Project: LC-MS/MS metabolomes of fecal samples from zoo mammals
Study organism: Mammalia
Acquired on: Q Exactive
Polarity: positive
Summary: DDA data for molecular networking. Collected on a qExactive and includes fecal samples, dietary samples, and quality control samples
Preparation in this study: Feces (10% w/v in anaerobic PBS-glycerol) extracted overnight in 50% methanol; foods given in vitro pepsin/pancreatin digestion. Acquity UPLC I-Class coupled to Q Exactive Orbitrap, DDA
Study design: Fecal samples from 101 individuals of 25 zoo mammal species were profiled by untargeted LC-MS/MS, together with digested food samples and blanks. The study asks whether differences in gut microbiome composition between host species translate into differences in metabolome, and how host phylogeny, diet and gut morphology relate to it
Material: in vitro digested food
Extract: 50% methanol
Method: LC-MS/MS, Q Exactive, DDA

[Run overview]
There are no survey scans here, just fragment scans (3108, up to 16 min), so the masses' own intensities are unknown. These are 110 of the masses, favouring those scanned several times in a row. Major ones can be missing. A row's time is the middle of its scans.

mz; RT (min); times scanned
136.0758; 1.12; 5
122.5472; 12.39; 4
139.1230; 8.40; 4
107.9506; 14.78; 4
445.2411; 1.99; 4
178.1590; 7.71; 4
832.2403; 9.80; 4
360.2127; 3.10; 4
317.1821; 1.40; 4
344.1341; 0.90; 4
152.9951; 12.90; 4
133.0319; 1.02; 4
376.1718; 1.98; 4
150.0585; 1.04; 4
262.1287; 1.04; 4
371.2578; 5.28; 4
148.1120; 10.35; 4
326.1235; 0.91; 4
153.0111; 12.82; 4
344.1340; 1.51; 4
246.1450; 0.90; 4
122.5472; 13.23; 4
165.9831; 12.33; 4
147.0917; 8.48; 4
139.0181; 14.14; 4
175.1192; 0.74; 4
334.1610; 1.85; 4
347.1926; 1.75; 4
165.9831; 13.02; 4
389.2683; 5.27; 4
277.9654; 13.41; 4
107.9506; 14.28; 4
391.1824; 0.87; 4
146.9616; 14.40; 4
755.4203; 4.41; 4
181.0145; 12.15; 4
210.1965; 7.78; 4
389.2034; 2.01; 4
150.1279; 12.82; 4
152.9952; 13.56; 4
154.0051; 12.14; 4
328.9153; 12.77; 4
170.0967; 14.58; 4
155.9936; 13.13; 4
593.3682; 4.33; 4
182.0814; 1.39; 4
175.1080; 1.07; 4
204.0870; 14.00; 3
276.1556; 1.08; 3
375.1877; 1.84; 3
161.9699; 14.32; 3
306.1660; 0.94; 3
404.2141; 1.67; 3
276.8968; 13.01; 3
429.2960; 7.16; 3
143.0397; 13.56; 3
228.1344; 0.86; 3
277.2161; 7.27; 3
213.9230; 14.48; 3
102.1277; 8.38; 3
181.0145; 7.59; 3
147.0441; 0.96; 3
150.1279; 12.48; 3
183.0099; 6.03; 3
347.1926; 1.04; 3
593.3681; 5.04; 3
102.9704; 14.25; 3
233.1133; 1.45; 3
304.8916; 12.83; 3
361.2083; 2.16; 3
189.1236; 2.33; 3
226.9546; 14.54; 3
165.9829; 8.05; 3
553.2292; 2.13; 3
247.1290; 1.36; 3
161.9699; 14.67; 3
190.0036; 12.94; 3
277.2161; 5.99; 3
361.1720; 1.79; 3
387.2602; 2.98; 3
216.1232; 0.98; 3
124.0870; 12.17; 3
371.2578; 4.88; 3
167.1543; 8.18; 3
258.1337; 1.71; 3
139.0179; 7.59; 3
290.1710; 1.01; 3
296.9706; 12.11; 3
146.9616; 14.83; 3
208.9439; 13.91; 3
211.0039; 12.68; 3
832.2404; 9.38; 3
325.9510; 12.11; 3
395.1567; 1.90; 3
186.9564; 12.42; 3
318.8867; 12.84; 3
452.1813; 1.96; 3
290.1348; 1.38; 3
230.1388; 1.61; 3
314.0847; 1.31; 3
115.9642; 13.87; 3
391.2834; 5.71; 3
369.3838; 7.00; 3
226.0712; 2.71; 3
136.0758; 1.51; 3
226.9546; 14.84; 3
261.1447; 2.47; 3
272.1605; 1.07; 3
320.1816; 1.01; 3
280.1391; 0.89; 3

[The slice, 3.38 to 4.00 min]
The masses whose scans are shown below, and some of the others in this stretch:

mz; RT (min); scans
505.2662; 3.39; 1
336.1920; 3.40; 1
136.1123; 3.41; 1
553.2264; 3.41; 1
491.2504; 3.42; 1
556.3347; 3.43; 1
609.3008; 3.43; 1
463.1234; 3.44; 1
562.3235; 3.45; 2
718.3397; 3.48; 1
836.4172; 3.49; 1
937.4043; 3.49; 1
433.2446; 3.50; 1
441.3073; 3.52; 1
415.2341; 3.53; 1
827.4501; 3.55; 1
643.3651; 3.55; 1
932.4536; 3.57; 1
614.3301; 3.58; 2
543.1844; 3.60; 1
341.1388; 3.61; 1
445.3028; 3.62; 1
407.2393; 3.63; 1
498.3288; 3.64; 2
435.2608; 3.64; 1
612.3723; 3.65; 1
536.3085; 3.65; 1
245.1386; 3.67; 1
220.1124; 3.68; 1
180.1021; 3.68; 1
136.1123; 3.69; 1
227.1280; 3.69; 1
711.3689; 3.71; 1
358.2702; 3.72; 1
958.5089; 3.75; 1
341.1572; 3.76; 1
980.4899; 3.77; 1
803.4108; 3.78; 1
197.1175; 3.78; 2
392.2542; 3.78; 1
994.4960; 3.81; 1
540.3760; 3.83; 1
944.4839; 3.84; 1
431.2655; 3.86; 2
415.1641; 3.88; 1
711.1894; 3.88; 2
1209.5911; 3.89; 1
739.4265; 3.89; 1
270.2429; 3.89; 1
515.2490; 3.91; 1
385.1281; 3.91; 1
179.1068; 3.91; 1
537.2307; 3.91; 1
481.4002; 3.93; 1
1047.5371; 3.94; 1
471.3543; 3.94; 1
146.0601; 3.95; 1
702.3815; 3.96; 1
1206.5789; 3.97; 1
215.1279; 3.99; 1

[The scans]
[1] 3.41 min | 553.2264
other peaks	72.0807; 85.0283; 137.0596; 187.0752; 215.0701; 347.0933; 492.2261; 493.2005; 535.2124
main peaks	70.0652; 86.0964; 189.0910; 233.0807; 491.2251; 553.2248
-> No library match. Formula: undetermined. Low-mass fragments fit 86.0964 C5H12N+, 85.0283 C4H5O2+, 72.0807 C4H10N+, 70.0652 C4H8N+. Possible markers: 86.0964 (leucine or isoleucine immonium), 70.0652 (proline immonium).

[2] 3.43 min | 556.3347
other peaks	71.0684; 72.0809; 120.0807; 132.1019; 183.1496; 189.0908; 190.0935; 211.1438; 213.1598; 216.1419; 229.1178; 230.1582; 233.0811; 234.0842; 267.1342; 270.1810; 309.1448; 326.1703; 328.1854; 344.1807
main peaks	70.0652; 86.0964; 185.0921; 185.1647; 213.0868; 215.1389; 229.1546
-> Tentative composition C26H46N5O8+. Estimated probability 0.77.
Fragment ions:
- 344.1807: C15H26N3O6+
- 309.1448: C15H21N2O5+
- 270.1810: C13H24N3O3+
- 267.1342: C13H19N2O4+
- 234.0842: C6H12N5O5+
- 233.0811: C13H13O4+
- 229.1546: C11H21N2O3+
- 215.1389: C10H19N2O3+
- 213.1598: C11H21N2O2+
- 213.0868: C9H13N2O4+
- 185.1647: C10H21N2O+
- 185.0921: C8H13N2O3+
- 183.1496: C10H19N2O+
- 120.0807: C8H10N+
- 86.0964: C5H12N+
- 72.0809: C4H10N+
- 70.0652: C4H8N+

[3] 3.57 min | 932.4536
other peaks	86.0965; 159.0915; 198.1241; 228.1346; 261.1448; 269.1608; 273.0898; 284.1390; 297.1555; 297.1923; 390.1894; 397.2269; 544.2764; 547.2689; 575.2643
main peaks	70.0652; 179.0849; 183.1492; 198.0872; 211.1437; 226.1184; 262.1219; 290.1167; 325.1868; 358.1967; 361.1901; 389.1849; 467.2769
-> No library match. Formula: undetermined. Low-mass fragments fit 159.0915 C10H11N2+, 70.0652 C4H8N+. Possible markers: 70.0652 (proline immonium).

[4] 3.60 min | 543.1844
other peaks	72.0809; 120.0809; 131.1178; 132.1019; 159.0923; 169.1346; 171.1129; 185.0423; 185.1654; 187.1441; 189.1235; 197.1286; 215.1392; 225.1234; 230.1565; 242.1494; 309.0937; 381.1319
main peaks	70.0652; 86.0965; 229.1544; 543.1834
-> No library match. Formula: undetermined. Low-mass fragments fit 132.1019 C6H14NO2+, 131.1178 C6H15N2O+, 86.0965 C5H12N+, 72.0809 C4H10N+, 70.0652 C4H8N+. Possible markers: 86.0965 (leucine or isoleucine immonium), 70.0652 (proline immonium).

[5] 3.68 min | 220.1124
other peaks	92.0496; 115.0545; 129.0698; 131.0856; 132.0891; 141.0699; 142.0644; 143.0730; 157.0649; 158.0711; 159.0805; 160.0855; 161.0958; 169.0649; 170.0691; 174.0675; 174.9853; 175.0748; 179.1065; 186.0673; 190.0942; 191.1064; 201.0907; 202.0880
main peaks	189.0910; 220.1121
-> Tentative composition C16H14N+. A better scan would help confirm this.

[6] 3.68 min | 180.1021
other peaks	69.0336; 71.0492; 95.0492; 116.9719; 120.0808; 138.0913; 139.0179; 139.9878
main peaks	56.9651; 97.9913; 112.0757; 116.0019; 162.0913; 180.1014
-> Likely formula C10H13NO2 ([M+H]+, ion C10H14NO2+). Much of the strong signal is not assigned to this ion.

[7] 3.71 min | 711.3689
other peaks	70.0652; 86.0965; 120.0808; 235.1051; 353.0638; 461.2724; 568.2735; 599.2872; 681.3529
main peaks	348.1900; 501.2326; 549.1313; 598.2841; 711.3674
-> Likely formula C34H52N6O9 ([M+Na]+, ion C34H52N6NaO9+). Estimated probability 0.89. Class: Polypeptides. This ion alone may not settle the call.
Fragment ions:
- 711.3674: C34H52N6NaO9+ (precursor)
- 598.2841: C28H41N5NaO8+
- 568.2735: C27H39N5NaO7+
- 348.1900: C16H27N3NaO4+
- 235.1051: C10H16N2NaO3+
- 120.0808: C8H10N+
- 86.0965: C5H12N+
- 70.0652: C4H8N+

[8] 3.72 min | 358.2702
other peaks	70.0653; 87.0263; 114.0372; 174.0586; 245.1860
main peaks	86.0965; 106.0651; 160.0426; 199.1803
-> Likely formula C18H35N3O4 ([M+H]+, ion C18H36N3O4+). Estimated probability 0.92.
Possible structures for C18H35N3O4 [M+H]+ (probability):
- Leu-leu-leu, CC(C)CC(N)C(=O)NC(CC(C)C)C(=O)NC(CC(C)C)C(=O)O (15%)
- Ile-Ile-Ile, CCC(C)C(N)C(=O)NC(C(=O)NC(C(=O)O)C(C)CC)C(C)CC (4%)
- none of these (81%)
Fragment ions:
- 245.1860: C12H25N2O3+
- 199.1803: C11H23N2O+
- 106.0651: C7H8N+
- 86.0965: C5H12N+
- 70.0653: C4H8N+

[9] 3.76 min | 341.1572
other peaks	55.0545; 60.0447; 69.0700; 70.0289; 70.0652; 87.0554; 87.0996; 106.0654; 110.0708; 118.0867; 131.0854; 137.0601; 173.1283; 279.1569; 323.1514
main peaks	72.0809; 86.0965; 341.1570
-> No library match. Tentative formulas, best first: C13H21N6O5+, score 0.09. Low-mass fragments fit 173.1283 C8H17N2O2+, 118.0867 C5H12NO2+, 86.0965 C5H12N+, 72.0809 C4H10N+, 70.0652 C4H8N+, 70.0289 C3H4NO+, 69.0700 C5H9+, 60.0447 C2H6NO+, 55.0545 C4H7+. Possible markers: 86.0965 (leucine or isoleucine immonium), 70.0652 (proline immonium).

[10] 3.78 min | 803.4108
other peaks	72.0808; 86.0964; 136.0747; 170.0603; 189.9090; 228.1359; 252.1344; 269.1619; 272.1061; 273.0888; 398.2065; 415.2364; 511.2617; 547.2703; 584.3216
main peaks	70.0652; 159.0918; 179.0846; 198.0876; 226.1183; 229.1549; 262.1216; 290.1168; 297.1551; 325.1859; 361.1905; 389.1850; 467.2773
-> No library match. Formula: undetermined. Low-mass fragments fit 159.0918 C10H11N2+, 86.0964 C5H12N+, 72.0808 C4H10N+, 70.0652 C4H8N+. Possible markers: 159.0918 (tryptophan immonium), 70.0652 (proline immonium).

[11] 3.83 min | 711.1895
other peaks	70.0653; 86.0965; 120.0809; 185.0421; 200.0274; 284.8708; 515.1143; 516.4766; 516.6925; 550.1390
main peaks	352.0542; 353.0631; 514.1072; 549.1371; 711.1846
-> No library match. Formula: undetermined. Losses from the precursor: C6H10O5 to 549.1371. Low-mass fragments fit 86.0965 C5H12N+, 70.0653 C4H8N+.

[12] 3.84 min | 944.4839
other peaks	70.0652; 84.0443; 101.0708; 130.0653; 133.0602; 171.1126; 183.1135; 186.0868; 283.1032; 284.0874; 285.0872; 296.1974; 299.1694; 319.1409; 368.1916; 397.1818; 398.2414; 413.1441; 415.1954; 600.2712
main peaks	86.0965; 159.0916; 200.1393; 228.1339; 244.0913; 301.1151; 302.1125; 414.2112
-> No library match. Formula: undetermined. Low-mass fragments fit 159.0916 C10H11N2+, 130.0653 C9H8N+, 101.0708 C4H9N2O+, 86.0965 C5H12N+, 84.0443 C4H6NO+. Possible markers: 159.0916 (tryptophan immonium), 86.0965 (leucine or isoleucine immonium).

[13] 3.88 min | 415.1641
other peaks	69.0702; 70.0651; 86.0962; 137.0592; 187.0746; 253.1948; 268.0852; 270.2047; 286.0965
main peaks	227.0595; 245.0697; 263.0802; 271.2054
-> Reads as metal adduct ion. Estimated probability 0.54.

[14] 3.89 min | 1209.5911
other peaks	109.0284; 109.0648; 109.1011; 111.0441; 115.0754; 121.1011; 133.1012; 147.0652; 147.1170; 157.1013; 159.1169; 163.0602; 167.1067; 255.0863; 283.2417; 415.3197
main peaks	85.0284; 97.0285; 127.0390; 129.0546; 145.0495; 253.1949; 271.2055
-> Tentatively CC1CCC2(OC1)OC1CC3C4CC=C5CC(OC6OC(CO)C(OC7OC(CO)C(O)C(OC8OC(COC9OC(CO)C(O)C(O)C9O)C(O)C(O)C8O)C7O)C(O)C6OC6OC(C)C(O)C(O)C6O)CCC5(C)C4CCC3(C)C1C2C or a related isomer (C57H92O27, [M+H]+). Estimated probability 0.52. Class: Steroids and steroid derivatives.
Fragment ions:
- 415.3197: C27H43O3+
- 283.2417: C21H31+
- 271.2055: C19H27O+
- 253.1949: C19H25+
- 167.1067: C10H15O2+
- 163.0602: C6H11O5+
- 159.1169: C12H15+
- 157.1013: C12H13+
- 147.1170: C11H15+
- 147.0652: C6H11O4+
- 145.0495: C6H9O4+
- 133.1012: C10H13+
- 129.0546: C6H9O3+
- 127.0390: C6H7O3+
- 121.1011: C9H13+
- 115.0754: C6H11O2+
- 111.0441: C6H7O2+
- 109.1011: C8H13+
- 109.0648: C7H9O+
- 109.0284: C6H5O2+
- 97.0285: C5H5O2+
- 85.0284: C4H5O2+

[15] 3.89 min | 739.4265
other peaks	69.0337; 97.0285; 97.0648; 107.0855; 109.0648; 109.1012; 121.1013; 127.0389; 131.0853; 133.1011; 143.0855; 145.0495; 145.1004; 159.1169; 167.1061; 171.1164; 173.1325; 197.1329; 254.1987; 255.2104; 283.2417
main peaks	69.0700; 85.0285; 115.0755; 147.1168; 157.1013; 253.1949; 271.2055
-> Likely formula C39H62O13 ([M+H]+, ion C39H63O13+). Estimated probability 0.86. Class: Steroids and steroid derivatives.
Possible structures (probability):
- Melongoside F, CC1CCC2(OC1)OC1CC3C4CC=C5CC(OC6OC(CO)C(O)C(O)C6OC6OC(CO)C(O)C(O)C6O)CCC5(C)C4CCC3(C)C1C2C as [M+H]+ (10%)
- Funkioside C, CC1CCC2(OC1)OC1CC3C4CC=C5CC(OC6OC(CO)C(OC7OC(CO)C(O)C(O)C7O)C(O)C6O)CCC5(C)C4CCC3(C)C1C2C as [M+H]+ (5%)
- CC(CCC1(O)OC2CC3C4CC=C5CC(OC6OC(CO)C(O)C(O)C6O)CCC5(C)C4CCC3(C)C2C1C)COC1OC(CO)C(O)C(O)C1O as [M+H-H2O]+ (5%)
- none of these (80%)
Fragment ions:
- 283.2417: C21H31+
- 271.2055: C19H27O+
- 253.1949: C19H25+
- 197.1329: C15H17+
- 173.1325: C13H17+
- 171.1164: C13H15+
- 167.1061: C10H15O2+
- 159.1169: C12H15+
- 157.1013: C12H13+
- 147.1168: C11H15+
- 145.1004: C11H13+
- 145.0495: C6H9O4+
- 143.0855: C11H11+
- 133.1011: C10H13+
- 131.0853: C10H11+
- 127.0389: C6H7O3+
- 121.1013: C9H13+
- 115.0755: C6H11O2+
- 109.1012: C8H13+
- 109.0648: C7H9O+
- 107.0855: C8H11+
- 97.0648: C6H9O+
- 97.0285: C5H5O2+
- 85.0285: C4H5O2+
- 69.0700: C5H9+
- 69.0337: C4H5O+

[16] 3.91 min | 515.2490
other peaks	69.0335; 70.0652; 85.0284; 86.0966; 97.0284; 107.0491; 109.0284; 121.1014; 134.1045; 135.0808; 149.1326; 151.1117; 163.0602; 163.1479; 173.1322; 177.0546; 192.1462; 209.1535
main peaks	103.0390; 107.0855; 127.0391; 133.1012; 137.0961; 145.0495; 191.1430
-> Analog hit: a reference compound | CC1=C(C=CC(C)OC2OC(CO)C(O)C(O)C2OC2OCC(O)(CO)C2O)C(C)(C)CC(=O)C1 | [M+H]+ | delta +12.0000 | +C. That gives C25H38O11 ([M+H]+). The link is tentative.
Fragment ions:
- 209.1535: C13H21O2+
- 191.1430: C13H19O+
- 173.1322: C13H17+
- 163.1479: C12H19+
- 151.1117: C10H15O+
- 149.1326: C11H17+
- 145.0495: C6H9O4+
- 137.0961: C9H13O+
- 135.0808: C9H11O+
- 133.1012: C10H13+
- 121.1014: C9H13+
- 109.0284: C6H5O2+
- 107.0855: C8H11+
- 107.0491: C7H7O+
- 97.0284: C5H5O2+
- 85.0284: C4H5O2+

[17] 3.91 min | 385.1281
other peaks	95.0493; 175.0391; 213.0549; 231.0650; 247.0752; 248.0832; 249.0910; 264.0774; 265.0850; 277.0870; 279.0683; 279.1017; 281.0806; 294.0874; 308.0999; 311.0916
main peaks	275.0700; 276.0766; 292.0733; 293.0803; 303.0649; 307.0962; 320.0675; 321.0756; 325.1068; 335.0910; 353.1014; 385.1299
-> Likely formula C21H20O7 ([M+H]+, ion C21H21O7+). Estimated probability 0.97.
Possible structures for C21H20O7 [M+H]+ (probability):
- COC(=O)C=Cc1ccc2c(c1)C(C(=O)OC)C(c1ccc(O)c(OC)c1)O2 (6%)
- COc1cc(C=CC(C)=O)cc(-c2cc(C=CC(=O)O)cc(OC)c2O)c1O (5%)
- none of these (89%)
Fragment ions:
- 385.1299: C21H21O7+ (precursor)
- 353.1014: C20H17O6+ (loss of CH4O)
- 335.0910: C20H15O5+
- 325.1068: C19H17O5+ (loss of C2H4O2)
- 321.0756: C19H13O5+
- 320.0675: C19H12O5+•
- 311.0916: C18H15O5+ (loss of C3H6O2)
- 307.0962: C19H15O4+ (loss of C2H6O3)
- 303.0649: C19H11O4+
- 293.0803: C18H13O4+ (loss of C3H8O3)
- 292.0733: C18H12O4+•
- 281.0806: C17H13O4+
- 279.1017: C18H15O3+
- 275.0700: C18H11O3+
- 265.0850: C17H13O3+
- 249.0910: C17H13O2+
- 247.0752: C17H11O2+
- 231.0650: C13H11O4+
- 213.0549: C13H9O3+
- 175.0391: C10H7O3+
- 95.0493: C6H7O+

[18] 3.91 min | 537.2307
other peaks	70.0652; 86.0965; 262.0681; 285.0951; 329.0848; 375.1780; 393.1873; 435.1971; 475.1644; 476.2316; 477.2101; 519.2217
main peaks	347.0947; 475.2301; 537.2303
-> Elutes with scan 16, and the two masses fit one molecule, C25H38O11, as [M+H]+ there and [M+Na]+ here. That would make the ion C25H38NaO11+.
Possible structures for C25H38O11 [M+Na]+ (probability):
- CC1=CC(=O)CC(C)(C)C1C=CC(C)OC1OC(COC(=O)CC(C)(O)CC(=O)O)C(O)C(O)C1O (in silico) (15%)
- none of these (85%)
Fragment ions:
- 537.2303: C25H38NaO11+ (precursor)
- 477.2101: C23H34NaO9+ (loss of C2H4O2)
- 475.2301: C24H36NaO8+ (loss of CH2O3)
- 393.1873: C19H30NaO7+
- 347.0947: C12H20NaO10+
- 329.0848: C12H18NaO9+
- 285.0951: C11H18NaO7+
- 262.0681: C10H14O8+•

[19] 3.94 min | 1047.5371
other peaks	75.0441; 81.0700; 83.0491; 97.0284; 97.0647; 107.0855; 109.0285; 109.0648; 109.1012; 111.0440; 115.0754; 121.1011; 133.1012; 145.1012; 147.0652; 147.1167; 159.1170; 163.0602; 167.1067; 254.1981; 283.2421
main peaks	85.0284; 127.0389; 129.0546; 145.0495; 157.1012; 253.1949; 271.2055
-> Likely formula C51H84O23 ([M+H-H2O]+, ion C51H83O22+). Estimated probability 0.91. Class: Steroids and steroid derivatives.
Possible structures for C51H84O23 [M+H-H2O]+ (probability):
- CC(CCC1(O)OC2CC3C4CC=C5CC(OC6OC(COC7OC(CO)C(O)C(O)C7O)C(O)C(O)C6OC6OC(C)C(O)C(O)C6O)CCC5(C)C4CCC3(C)C2C1C)COC1OC(CO)C(O)C(O)C1O (7%)
- Protodeltonin, CC(CCC1(O)OC2CC3C4CC=C5CC(OC6OC(CO)C(OC7OC(CO)C(O)C(O)C7O)C(O)C6OC6OC(C)C(O)C(O)C6O)CCC5(C)C4CCC3(C)C2C1C)COC1OC(CO)C(O)C(O)C1O (4%)
- none of these (89%)
Fragment ions:
- 283.2421: C21H31+
- 271.2055: C19H27O+
- 253.1949: C19H25+
- 167.1067: C10H15O2+
- 159.1170: C12H15+
- 157.1012: C12H13+
- 147.1167: C11H15+
- 147.0652: C6H11O4+
- 145.1012: C11H13+
- 145.0495: C6H9O4+
- 133.1012: C10H13+
- 129.0546: C6H9O3+
- 127.0389: C6H7O3+
- 121.1011: C9H13+
- 115.0754: C6H11O2+
- 111.0440: C6H7O2+
- 109.1012: C8H13+
- 109.0648: C7H9O+
- 109.0285: C6H5O2+
- 97.0647: C6H9O+
- 97.0284: C5H5O2+
- 85.0284: C4H5O2+
- 83.0491: C5H7O+

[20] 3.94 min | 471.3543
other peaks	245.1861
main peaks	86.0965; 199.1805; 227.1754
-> Ion formula C24H47N4O5+; adduct and structure open. Estimated probability 1.00.
Fragment ions:
- 245.1861: C12H25N2O3+
- 227.1754: C12H23N2O2+
- 199.1805: C11H23N2O+
- 86.0965: C5H12N+

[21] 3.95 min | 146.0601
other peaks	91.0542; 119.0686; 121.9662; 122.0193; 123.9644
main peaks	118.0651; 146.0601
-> Ion formula C9H8NO+; adduct and structure open. Estimated probability 1.00. Class: Indoles and derivatives.
Fragment ions:
- 146.0601: C9H8NO+ (precursor)
- 118.0651: C8H8N+ (loss of CO)

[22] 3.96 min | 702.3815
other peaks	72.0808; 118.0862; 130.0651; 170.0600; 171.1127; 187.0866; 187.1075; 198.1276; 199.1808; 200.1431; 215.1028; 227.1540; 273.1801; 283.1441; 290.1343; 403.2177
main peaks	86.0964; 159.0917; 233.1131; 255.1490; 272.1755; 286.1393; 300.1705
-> Likely formula C34H51N7O9 ([M+H]+, ion C34H52N7O9+). Estimated probability 0.98. Class: Polypeptides.
Fragment ions:
- 300.1705: C17H22N3O2+
- 290.1343: C11H20N3O6+
- 286.1393: C12H20N3O5+
- 272.1755: C16H22N3O+
- 255.1490: C16H19N2O+
- 233.1131: C9H17N2O5+
- 227.1540: C15H19N2+
- 200.1431: C14H18N+
- 199.1808: C11H23N2O+
- 198.1276: C14H16N+
- 187.1075: C8H15N2O3+
- 187.0866: C11H11N2O+
- 171.1127: C8H15N2O2+
- 170.0600: C11H8NO+
- 159.0917: C10H11N2+
- 130.0651: C9H8N+
- 118.0862: C5H12NO2+
- 86.0964: C5H12N+

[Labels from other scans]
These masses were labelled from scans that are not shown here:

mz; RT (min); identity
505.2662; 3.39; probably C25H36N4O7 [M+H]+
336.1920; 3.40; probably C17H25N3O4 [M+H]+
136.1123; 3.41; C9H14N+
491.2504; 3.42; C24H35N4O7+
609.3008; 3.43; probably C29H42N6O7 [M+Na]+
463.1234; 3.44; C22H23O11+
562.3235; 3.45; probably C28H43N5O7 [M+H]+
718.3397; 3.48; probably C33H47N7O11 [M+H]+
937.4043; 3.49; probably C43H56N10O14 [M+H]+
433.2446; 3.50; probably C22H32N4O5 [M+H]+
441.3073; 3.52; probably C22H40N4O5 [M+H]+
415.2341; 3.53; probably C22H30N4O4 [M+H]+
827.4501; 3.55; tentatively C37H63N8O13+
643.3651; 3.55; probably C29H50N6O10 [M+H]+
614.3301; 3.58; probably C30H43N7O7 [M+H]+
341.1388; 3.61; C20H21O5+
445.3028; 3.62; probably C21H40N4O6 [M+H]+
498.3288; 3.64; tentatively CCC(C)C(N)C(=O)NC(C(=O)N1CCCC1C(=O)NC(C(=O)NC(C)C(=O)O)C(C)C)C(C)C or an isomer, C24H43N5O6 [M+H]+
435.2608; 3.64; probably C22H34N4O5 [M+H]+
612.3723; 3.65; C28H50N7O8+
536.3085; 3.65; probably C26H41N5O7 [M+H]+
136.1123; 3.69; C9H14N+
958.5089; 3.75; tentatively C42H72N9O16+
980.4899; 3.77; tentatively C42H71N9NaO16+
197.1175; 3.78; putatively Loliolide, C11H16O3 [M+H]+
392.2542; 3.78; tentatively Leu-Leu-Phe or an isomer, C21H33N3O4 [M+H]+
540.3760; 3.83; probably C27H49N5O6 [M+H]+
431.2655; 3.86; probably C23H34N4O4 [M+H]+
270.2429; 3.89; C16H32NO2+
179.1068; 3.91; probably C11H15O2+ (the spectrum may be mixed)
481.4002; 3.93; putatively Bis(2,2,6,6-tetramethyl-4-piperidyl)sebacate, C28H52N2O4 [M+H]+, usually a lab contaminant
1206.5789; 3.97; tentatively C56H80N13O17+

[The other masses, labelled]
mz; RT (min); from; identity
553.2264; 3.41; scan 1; not assigned
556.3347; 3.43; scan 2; tentatively C26H46N5O8+
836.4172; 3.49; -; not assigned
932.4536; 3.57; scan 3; not assigned
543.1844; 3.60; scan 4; not assigned
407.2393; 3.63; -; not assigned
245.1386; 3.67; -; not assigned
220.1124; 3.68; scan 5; tentatively C16H14N+
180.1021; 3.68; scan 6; probably C10H13NO2 [M+H]+ (the spectrum may be mixed)
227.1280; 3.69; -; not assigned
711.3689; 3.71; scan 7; probably C34H52N6O9 [M+Na]+
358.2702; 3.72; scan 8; probably C18H35N3O4 [M+H]+
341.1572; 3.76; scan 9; not assigned
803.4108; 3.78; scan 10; not assigned
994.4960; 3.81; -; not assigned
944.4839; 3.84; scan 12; not assigned
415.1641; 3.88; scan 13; probably a metal adduct ion
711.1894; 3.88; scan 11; not assigned
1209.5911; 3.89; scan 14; tentatively CC1CCC2(OC1)OC1CC3C4CC=C5CC(OC6OC(CO)C(OC7OC(CO)C(O)C(OC8OC(COC9OC(CO)C(O)C(O)C9O)C(O)C(O)C8O)C7O)C(O)C6OC6OC(C)C(O)C(O)C6O)CCC5(C)C4CCC3(C)C1C2C or an isomer, C57H92O27 [M+H]+
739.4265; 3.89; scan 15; probably C39H62O13 [M+H]+
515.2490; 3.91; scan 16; probably C25H38O11 [M+H]+
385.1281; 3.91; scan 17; probably C21H20O7 [M+H]+
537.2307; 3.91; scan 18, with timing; probably [M+Na]+ of the molecule that gives 515.2490 (C25H38O11)
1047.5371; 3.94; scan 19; probably C51H84O23 [M+H-H2O]+
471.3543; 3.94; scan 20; C24H47N4O5+
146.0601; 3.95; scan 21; C9H8NO+
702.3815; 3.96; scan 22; probably C34H51N7O9 [M+H]+
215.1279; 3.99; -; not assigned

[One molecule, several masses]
- At 3.91 min, 2 masses probably come from one molecule, C25H38O11: 515.2490 [M+H]+ and 537.2307 [M+Na]+.